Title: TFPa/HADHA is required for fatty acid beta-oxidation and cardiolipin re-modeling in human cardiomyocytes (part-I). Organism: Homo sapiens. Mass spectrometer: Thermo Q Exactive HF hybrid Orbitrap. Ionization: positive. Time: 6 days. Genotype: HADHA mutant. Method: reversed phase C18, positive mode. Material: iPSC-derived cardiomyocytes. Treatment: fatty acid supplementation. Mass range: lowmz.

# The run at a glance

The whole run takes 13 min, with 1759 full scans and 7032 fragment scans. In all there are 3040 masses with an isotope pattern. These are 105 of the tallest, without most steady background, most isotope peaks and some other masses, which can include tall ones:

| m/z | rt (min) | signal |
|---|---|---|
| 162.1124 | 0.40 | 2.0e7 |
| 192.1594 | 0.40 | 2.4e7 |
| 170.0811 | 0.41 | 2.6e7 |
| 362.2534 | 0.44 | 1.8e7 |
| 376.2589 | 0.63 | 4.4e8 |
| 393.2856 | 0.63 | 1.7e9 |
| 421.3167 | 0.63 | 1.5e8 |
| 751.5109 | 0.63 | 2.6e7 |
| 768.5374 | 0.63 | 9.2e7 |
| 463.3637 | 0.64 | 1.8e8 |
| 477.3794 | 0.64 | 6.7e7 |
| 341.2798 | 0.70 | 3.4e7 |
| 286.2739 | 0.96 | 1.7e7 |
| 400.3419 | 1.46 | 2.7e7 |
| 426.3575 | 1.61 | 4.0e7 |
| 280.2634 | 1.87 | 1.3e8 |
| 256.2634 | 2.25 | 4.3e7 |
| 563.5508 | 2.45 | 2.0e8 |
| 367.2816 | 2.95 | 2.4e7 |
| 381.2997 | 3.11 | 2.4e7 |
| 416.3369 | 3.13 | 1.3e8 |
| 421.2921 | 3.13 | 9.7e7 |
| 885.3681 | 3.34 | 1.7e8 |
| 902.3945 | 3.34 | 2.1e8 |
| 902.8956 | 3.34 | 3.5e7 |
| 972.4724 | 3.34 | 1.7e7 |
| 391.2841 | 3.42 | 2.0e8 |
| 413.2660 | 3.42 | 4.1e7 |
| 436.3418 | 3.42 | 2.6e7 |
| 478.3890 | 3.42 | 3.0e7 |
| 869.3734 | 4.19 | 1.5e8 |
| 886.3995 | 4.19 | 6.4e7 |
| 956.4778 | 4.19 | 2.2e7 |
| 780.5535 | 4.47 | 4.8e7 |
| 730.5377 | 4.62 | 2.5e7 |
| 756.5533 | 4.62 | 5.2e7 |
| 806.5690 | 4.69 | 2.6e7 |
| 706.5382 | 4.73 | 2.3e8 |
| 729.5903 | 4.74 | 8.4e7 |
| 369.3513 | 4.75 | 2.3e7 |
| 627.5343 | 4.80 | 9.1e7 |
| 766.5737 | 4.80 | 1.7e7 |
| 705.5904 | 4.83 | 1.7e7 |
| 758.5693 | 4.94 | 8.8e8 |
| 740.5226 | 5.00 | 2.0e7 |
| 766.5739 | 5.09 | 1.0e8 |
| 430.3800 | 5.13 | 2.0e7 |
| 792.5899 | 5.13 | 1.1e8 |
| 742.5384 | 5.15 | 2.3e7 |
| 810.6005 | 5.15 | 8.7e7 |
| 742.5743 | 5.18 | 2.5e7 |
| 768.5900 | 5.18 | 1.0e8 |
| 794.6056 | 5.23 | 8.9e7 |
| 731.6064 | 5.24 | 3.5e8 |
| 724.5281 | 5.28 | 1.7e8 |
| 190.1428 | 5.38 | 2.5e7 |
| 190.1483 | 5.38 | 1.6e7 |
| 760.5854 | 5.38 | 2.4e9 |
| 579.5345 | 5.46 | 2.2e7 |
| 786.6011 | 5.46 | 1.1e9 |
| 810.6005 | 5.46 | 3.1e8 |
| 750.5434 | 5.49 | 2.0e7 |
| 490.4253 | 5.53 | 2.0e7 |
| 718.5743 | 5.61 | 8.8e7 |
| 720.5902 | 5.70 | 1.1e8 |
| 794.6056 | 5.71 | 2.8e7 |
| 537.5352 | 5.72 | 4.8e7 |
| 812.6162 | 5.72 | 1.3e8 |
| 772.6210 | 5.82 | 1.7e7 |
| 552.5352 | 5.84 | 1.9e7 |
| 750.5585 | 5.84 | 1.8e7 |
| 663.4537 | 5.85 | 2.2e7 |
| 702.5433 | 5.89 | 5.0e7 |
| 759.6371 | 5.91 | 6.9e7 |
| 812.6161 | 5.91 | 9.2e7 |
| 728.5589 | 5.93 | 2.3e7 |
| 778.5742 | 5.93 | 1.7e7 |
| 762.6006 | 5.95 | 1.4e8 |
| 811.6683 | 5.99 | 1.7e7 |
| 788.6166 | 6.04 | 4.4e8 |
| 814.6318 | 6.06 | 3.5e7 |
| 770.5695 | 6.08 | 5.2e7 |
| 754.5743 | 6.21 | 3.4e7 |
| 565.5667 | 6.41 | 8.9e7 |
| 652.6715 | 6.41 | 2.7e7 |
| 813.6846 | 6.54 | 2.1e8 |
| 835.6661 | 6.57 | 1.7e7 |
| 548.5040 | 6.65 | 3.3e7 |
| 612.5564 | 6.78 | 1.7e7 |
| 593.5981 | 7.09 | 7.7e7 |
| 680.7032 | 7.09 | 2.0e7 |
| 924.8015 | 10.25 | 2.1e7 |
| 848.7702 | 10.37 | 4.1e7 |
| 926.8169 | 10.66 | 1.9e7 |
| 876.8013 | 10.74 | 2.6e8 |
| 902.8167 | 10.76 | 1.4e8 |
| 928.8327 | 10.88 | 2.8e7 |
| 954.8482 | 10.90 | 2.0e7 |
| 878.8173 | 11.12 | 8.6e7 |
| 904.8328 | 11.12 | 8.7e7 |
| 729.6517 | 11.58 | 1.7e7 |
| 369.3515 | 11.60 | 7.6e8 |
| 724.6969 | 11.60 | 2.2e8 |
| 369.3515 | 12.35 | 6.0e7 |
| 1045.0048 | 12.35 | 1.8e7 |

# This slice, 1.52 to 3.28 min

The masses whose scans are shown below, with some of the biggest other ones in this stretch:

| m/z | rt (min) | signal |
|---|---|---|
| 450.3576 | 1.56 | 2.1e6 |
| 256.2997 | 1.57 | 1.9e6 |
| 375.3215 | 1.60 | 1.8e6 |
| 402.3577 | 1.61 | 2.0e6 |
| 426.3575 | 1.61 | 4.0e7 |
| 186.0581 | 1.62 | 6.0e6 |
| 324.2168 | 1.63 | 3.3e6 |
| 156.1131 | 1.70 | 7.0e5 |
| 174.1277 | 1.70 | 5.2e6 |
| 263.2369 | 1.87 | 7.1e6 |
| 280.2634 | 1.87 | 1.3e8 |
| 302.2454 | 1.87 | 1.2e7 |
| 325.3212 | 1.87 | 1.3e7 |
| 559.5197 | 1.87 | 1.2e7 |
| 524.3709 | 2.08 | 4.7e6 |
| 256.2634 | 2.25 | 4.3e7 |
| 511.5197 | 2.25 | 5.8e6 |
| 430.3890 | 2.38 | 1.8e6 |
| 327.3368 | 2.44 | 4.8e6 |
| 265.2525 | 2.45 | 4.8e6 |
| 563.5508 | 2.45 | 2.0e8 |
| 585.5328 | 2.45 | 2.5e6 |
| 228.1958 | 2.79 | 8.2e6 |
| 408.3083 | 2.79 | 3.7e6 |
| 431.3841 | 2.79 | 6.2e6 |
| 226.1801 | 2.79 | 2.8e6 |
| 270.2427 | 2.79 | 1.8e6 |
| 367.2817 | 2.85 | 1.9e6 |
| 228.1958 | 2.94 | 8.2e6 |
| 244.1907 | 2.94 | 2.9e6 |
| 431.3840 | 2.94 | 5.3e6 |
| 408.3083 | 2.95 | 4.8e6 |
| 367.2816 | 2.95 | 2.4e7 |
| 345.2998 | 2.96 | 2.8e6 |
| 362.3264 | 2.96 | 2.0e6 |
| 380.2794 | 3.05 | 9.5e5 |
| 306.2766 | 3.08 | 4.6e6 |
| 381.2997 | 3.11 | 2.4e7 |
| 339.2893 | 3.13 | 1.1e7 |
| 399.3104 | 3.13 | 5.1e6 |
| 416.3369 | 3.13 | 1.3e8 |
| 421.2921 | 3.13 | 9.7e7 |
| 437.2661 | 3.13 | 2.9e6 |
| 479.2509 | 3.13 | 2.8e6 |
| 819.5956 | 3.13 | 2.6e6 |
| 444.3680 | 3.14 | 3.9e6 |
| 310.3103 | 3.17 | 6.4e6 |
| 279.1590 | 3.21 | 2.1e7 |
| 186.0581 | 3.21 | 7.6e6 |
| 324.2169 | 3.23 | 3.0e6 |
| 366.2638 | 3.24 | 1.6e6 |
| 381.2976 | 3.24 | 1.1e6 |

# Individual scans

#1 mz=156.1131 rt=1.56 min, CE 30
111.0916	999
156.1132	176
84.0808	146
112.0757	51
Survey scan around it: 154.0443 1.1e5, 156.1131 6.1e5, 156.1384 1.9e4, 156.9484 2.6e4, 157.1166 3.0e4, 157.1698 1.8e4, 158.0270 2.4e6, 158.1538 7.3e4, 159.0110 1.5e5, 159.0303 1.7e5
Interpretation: C7H14N3O+; most likely C7H13N3O as [M+H]+. No structure assigned. Class: Carboxylic acids and derivatives.
Peak formulas, by exact mass: 156.1132: precursor; 112.0757: C6H10NO+; 111.0916: C6H11N2+; 84.0808: C5H10N+

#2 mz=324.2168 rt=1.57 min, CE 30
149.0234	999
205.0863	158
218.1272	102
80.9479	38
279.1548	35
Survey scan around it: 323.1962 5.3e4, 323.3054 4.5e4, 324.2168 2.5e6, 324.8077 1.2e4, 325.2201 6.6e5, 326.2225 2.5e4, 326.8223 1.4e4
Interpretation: Tentatively 2-O-(3-methylbutyl) 1-O-pentyl benzene-1,2-dicarboxylate, CCCCCOC(=O)c1ccccc1C(=O)OCCC(C)C or a related isomer (C18H26O4, [M+NH4]+). Class: Benzene and substituted derivatives.
Peak formulas, by exact mass: 149.0234: C8H5O3+

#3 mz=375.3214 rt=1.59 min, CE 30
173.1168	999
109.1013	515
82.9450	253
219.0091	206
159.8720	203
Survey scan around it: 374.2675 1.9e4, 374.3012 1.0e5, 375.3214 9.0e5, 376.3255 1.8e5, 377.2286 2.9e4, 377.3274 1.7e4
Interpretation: Small ions: 173.1168 C9H17O3+, 109.1013 C8H13+.

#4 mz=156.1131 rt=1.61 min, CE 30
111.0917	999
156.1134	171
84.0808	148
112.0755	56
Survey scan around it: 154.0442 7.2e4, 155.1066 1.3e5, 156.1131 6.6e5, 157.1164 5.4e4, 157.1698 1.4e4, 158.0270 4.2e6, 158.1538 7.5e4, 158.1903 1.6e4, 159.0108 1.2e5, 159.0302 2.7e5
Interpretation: C7H14N3O+; most likely C7H13N3O as [M+H]+. No structure assigned. Class: Carboxylic acids and derivatives.
Peak formulas, by exact mass: 156.1134: precursor; 112.0755: C6H10NO+; 111.0917: C6H11N2+; 84.0808: C5H10N+

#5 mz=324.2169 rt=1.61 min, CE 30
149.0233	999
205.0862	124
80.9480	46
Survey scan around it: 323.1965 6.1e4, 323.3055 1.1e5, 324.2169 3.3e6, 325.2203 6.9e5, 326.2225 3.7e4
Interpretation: C18H30NO4+; most likely C18H26O4 as [M+NH4]+. No structure assigned. Class: Benzene and substituted derivatives.
Peak formulas, by exact mass: 149.0233: C8H5O3+
Chance of each structure for C18H26O4 [M+NH4]+: 1-O-butyl 2-O-hexyl benzene-1,2-dicarboxylate, CCCCCCOC(=O)c1ccccc1C(=O)OCCCC (0.12); other (0.88)

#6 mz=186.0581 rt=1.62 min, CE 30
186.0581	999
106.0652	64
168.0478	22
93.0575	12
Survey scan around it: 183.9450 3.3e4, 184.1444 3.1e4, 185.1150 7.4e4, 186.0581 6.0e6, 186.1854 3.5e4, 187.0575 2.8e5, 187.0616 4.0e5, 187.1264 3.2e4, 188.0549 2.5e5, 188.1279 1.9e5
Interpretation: Ion formula probably C8H12NO2S+. The call may need more than this one scan.
Peak formulas, by exact mass: 186.0581: precursor; 168.0478: C8H10NOS+; 106.0652: C7H8N+; 93.0575: C6H7N+•

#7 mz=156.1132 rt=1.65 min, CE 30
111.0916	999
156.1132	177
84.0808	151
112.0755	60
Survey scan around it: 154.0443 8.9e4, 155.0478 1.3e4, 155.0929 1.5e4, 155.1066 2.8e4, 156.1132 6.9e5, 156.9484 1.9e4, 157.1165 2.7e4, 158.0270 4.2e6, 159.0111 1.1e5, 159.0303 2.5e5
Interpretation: C7H14N3O+; most likely C7H13N3O as [M+H]+. No structure assigned. Class: Carboxylic acids and derivatives.
Peak formulas, by exact mass: 156.1132: precursor; 112.0755: C6H10NO+; 111.0916: C6H11N2+; 84.0808: C5H10N+

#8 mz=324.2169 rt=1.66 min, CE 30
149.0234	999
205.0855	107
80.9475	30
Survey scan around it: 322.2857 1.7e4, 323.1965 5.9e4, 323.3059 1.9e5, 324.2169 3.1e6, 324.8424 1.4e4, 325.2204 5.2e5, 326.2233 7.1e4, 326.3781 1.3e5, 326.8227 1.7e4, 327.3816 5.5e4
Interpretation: C18H30NO4+; most likely C18H26O4 as [M+NH4]+. No structure assigned. Class: Benzene and substituted derivatives.
Peak formulas, by exact mass: 149.0234: C8H5O3+
Chance of each structure for C18H26O4 [M+NH4]+: 1-O-butyl 2-O-hexyl benzene-1,2-dicarboxylate, CCCCCCOC(=O)c1ccccc1C(=O)OCCCC (0.12); other (0.88)

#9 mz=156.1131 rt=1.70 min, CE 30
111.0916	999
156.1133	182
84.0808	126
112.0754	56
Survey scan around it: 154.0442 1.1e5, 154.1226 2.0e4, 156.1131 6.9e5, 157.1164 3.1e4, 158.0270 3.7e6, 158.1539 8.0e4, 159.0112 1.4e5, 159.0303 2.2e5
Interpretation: C7H14N3O+; most likely C7H13N3O as [M+H]+. No structure assigned. Class: Carboxylic acids and derivatives.
Peak formulas, by exact mass: 156.1133: precursor; 112.0754: C6H10NO+; 111.0916: C6H11N2+; 84.0808: C5H10N+

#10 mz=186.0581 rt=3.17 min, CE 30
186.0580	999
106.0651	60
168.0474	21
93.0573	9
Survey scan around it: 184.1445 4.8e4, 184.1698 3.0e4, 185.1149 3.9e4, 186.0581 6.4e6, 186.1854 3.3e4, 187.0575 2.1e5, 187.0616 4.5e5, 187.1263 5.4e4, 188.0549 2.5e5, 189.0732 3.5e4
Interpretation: Ion formula probably C8H12NO2S+. The call may need more than this one scan.
Peak formulas, by exact mass: 186.0580: precursor; 168.0474: C8H10NOS+; 106.0651: C7H8N+; 93.0573: C6H7N+•

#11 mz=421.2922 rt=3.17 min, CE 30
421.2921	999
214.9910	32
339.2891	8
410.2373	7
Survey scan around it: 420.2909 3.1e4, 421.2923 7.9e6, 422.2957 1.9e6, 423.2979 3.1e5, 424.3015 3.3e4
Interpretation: The ion is C23H42NaO5+. Another ion of the same compound would help confirm this.

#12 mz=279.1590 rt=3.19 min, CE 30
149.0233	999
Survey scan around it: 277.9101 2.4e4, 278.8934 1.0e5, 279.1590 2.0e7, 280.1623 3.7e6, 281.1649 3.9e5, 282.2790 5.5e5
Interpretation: Tentatively Dibutyl phthalate, CCCCOC(=O)c1ccccc1C(=O)OCCCC or a related isomer (C16H22O4, [M+H]+). Class: Benzene and substituted derivatives.
Peak formulas, by exact mass: 149.0233: C8H5O3+
Chance of each structure for C16H22O4 [M+H]+: Dibutyl phthalate, CCCCOC(=O)c1ccccc1C(=O)OCCCC (0.44); Diisobutyl phthalate, CC(C)COC(=O)c1ccccc1C(=O)OCC(C)C (0.06); Octyl hydrogen phthalate, CCCCCCCCOC(=O)c1ccccc1C(=O)O (0.05); other (0.45)

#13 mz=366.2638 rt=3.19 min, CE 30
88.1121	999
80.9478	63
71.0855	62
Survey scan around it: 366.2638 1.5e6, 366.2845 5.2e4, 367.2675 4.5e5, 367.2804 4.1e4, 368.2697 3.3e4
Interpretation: Ion formula probably C21H36NO4+.
Peak formulas, by exact mass: 88.1121: C5H14N+; 71.0855: C5H11+

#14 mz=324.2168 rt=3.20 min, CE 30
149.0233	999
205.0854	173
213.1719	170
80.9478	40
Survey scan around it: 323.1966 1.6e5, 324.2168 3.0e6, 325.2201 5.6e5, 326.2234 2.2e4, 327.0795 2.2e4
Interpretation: Tentatively 2-O-(3-methylbutyl) 1-O-pentyl benzene-1,2-dicarboxylate, CCCCCOC(=O)c1ccccc1C(=O)OCCC(C)C or a related isomer (C18H26O4, [M+NH4]+).
Peak formulas, by exact mass: 149.0233: C8H5O3+

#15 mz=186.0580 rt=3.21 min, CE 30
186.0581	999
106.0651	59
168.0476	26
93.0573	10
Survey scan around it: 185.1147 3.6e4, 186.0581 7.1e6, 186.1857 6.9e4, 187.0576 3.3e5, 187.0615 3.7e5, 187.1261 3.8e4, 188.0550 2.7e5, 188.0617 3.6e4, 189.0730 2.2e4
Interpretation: Ion formula probably C8H12NO2S+. The call may need more than this one scan.
Peak formulas, by exact mass: 186.0581: precursor; 168.0476: C8H10NOS+; 106.0651: C7H8N+; 93.0573: C6H7N+•

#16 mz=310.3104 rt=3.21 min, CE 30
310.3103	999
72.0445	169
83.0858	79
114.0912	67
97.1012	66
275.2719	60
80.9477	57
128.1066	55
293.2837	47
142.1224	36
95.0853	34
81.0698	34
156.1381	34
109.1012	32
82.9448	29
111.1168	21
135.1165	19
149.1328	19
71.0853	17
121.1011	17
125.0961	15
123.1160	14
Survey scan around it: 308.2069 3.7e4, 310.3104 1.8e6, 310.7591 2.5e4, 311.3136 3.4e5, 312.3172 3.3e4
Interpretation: C20H40NO+; most likely C20H39NO as [M+H]+. No structure assigned.
Peak formulas, by exact mass: 310.3103: precursor; 293.2837: C20H37O+; 156.1381: C9H18NO+; 149.1328: C11H17+; 142.1224: C8H16NO+; 135.1165: C10H15+; 128.1066: C7H14NO+; 125.0961: C8H13O+; 123.1160: C9H15+; 121.1011: C9H13+; 114.0912: C6H12NO+; 111.1168: C8H15+; 109.1012: C8H13+; 97.1012: C7H13+; 95.0853: C7H11+; 83.0858: C6H11+; 81.0698: C6H9+; 72.0445: C3H6NO+; 71.0853: C5H11+

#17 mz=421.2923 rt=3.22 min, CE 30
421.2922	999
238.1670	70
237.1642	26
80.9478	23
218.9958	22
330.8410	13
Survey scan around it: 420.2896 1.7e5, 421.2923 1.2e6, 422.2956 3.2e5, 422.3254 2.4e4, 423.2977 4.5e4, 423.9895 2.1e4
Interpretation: The ion is C23H42NaO5+. Another ion of the same compound would help confirm this.

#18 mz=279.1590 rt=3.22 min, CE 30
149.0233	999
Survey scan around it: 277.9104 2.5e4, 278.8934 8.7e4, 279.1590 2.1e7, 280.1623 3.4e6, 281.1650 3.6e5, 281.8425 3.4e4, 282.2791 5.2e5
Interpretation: C16H23O4+; most likely C16H22O4 as [M+H]+. No structure assigned. Class: Benzene and substituted derivatives.
Peak formulas, by exact mass: 149.0233: C8H5O3+
Chance of each structure for C16H22O4 [M+H]+: Dibutyl phthalate, CCCCOC(=O)c1ccccc1C(=O)OCCCC (0.41); Diisobutyl phthalate, CC(C)COC(=O)c1ccccc1C(=O)OCC(C)C (0.08); Octyl hydrogen phthalate, CCCCCCCCOC(=O)c1ccccc1C(=O)O (0.06); other (0.45)

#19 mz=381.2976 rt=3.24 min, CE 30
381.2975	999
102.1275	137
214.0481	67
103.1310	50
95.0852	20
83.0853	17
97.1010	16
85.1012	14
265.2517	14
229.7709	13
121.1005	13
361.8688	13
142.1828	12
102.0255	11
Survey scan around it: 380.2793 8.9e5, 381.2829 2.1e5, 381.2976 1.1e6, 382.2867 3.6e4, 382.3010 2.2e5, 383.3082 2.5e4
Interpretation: Ion formula probably C21H42NaO4+. A better scan would help confirm this.

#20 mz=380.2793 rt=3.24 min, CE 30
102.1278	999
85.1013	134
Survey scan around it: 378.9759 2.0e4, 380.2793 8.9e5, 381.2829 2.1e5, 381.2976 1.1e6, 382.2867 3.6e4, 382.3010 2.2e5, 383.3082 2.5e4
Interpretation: Ion formula probably C22H38NO4+.
Peak formulas, by exact mass: 102.1278: C6H16N+; 85.1013: C6H13+

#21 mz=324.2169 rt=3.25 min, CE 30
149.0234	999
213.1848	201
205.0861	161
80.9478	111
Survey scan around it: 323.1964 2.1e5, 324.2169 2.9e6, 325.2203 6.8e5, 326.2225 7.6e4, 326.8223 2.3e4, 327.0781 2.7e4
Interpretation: C18H30NO4+; most likely C18H26O4 as [M+NH4]+. No structure assigned.
Peak formulas, by exact mass: 213.1848: C13H25O2+; 149.0234: C8H5O3+
Chance of each structure for C18H26O4 [M+NH4]+: 1-O-butyl 2-O-hexyl benzene-1,2-dicarboxylate, CCCCCCOC(=O)c1ccccc1C(=O)OCCCC (0.12); other (0.88)

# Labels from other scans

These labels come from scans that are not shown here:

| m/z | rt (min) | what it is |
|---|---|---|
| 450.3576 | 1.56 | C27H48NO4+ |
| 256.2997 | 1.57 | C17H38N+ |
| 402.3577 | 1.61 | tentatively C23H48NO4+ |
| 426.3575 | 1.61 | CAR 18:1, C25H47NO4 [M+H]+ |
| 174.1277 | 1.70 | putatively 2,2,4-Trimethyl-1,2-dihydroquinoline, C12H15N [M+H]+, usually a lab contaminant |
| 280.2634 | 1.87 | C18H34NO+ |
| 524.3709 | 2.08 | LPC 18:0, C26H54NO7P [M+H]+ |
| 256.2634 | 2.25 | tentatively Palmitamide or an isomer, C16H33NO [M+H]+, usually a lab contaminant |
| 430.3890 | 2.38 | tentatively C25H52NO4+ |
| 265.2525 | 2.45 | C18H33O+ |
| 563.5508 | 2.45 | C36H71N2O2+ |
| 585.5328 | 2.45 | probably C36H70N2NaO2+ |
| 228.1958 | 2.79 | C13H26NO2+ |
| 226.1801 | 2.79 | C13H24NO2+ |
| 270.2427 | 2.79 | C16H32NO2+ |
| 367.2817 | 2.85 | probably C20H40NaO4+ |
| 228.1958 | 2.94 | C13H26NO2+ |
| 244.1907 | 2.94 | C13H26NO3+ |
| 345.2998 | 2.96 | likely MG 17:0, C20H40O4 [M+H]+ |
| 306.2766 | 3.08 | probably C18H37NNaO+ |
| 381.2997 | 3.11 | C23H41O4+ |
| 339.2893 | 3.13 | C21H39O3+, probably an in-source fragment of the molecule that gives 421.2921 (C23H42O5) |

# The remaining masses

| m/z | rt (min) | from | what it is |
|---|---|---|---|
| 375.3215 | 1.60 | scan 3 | no label |
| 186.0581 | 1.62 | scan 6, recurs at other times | tentatively C8H12NO2S+ (perhaps background, or a peak's tail) |
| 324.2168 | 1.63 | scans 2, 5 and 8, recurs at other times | tentatively 2-O-(3-methylbutyl) 1-O-pentyl benzene-1,2-dicarboxylate or an isomer, C18H26O4 [M+NH4]+, usually a lab contaminant (perhaps background, or a peak's tail) |
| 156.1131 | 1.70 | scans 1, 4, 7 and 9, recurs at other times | probably C7H13N3O [M+H]+ (perhaps background, or a peak's tail) |
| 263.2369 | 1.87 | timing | probably [M+H-NH3]+ of the molecule that gives 280.2634 (C18H33NO) |
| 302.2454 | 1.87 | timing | probably [M+Na]+ of the molecule that gives 280.2634 (C18H33NO) |
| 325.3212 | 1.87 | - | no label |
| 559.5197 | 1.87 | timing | probably [2M+H]+ of the molecule that gives 280.2634 (C18H33NO) |
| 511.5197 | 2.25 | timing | probably [2M+H]+ of the molecule that gives 256.2634 (tentatively Palmitamide or an isomer), usually a lab contaminant |
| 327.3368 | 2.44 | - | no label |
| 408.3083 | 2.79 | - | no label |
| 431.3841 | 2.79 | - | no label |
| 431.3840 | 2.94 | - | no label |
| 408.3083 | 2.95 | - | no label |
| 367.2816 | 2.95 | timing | probably [M+Na]+ of the molecule that gives 345.2998 (likely MG 17:0) |
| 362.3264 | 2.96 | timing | probably [M+NH4]+ of the molecule that gives 345.2998 (likely MG 17:0) |
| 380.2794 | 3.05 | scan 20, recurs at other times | tentatively C22H38NO4+ (perhaps background, or a peak's tail) |
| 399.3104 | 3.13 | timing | probably [M+H]+ of the molecule that gives 421.2921 (C23H42O5) |
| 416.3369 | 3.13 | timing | probably [M+NH4]+ of the molecule that gives 421.2921 (C23H42O5) |
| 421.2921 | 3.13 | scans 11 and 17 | probably C23H42NaO5+, which with 399.3104, 416.3369, 437.2661, 819.5956 and 339.2893 fits [M+Na]+ of C23H42O5 |
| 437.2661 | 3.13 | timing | probably [M+K]+ of the molecule that gives 421.2921 (C23H42O5) |
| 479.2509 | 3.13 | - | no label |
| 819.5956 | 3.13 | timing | probably [2M+Na]+ of the molecule that gives 421.2921 (C23H42O5) |
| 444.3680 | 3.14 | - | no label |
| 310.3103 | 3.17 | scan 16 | probably C20H39NO [M+H]+ |
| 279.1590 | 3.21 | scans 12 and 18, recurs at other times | tentatively Dibutyl phthalate or an isomer, C16H22O4 [M+H]+, usually a lab contaminant (perhaps background, or a peak's tail) |
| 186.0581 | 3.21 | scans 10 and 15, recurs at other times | tentatively C8H12NO2S+ (perhaps background, or a peak's tail) |
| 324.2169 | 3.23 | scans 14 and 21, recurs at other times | tentatively 2-O-(3-methylbutyl) 1-O-pentyl benzene-1,2-dicarboxylate or an isomer, C18H26O4 [M+NH4]+, usually a lab contaminant (perhaps background, or a peak's tail) |
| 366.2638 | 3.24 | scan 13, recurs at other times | tentatively C21H36NO4+ (perhaps background, or a peak's tail) |
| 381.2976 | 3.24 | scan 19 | tentatively C21H42NaO4+ |

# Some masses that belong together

- At 1.87 min, 4 masses probably come from one molecule, C18H33NO: 280.2634 [M+H]+, 302.2454 [M+Na]+, 559.5197 [2M+H]+ and 263.2369 [M+H-NH3]+.
- At 2.25 min, 2 masses probably come from one molecule, tentatively Palmitamide or an isomer (C16H33NO), usually a lab contaminant: 256.2634 [M+H]+ and 511.5197 [2M+H]+.
- At 2.96 min, 3 masses probably come from one molecule, likely MG 17:0 (C20H40O4): 345.2998 [M+H]+, 367.2816 [M+Na]+ and 362.3264 [M+NH4]+.
- At 3.13 min, 6 masses probably come from one molecule, C23H42O5: 421.2921 [M+Na]+, 399.3104 [M+H]+, 416.3369 [M+NH4]+, 437.2661 [M+K]+, 819.5956 [2M+Na]+ and 339.2893 fragment.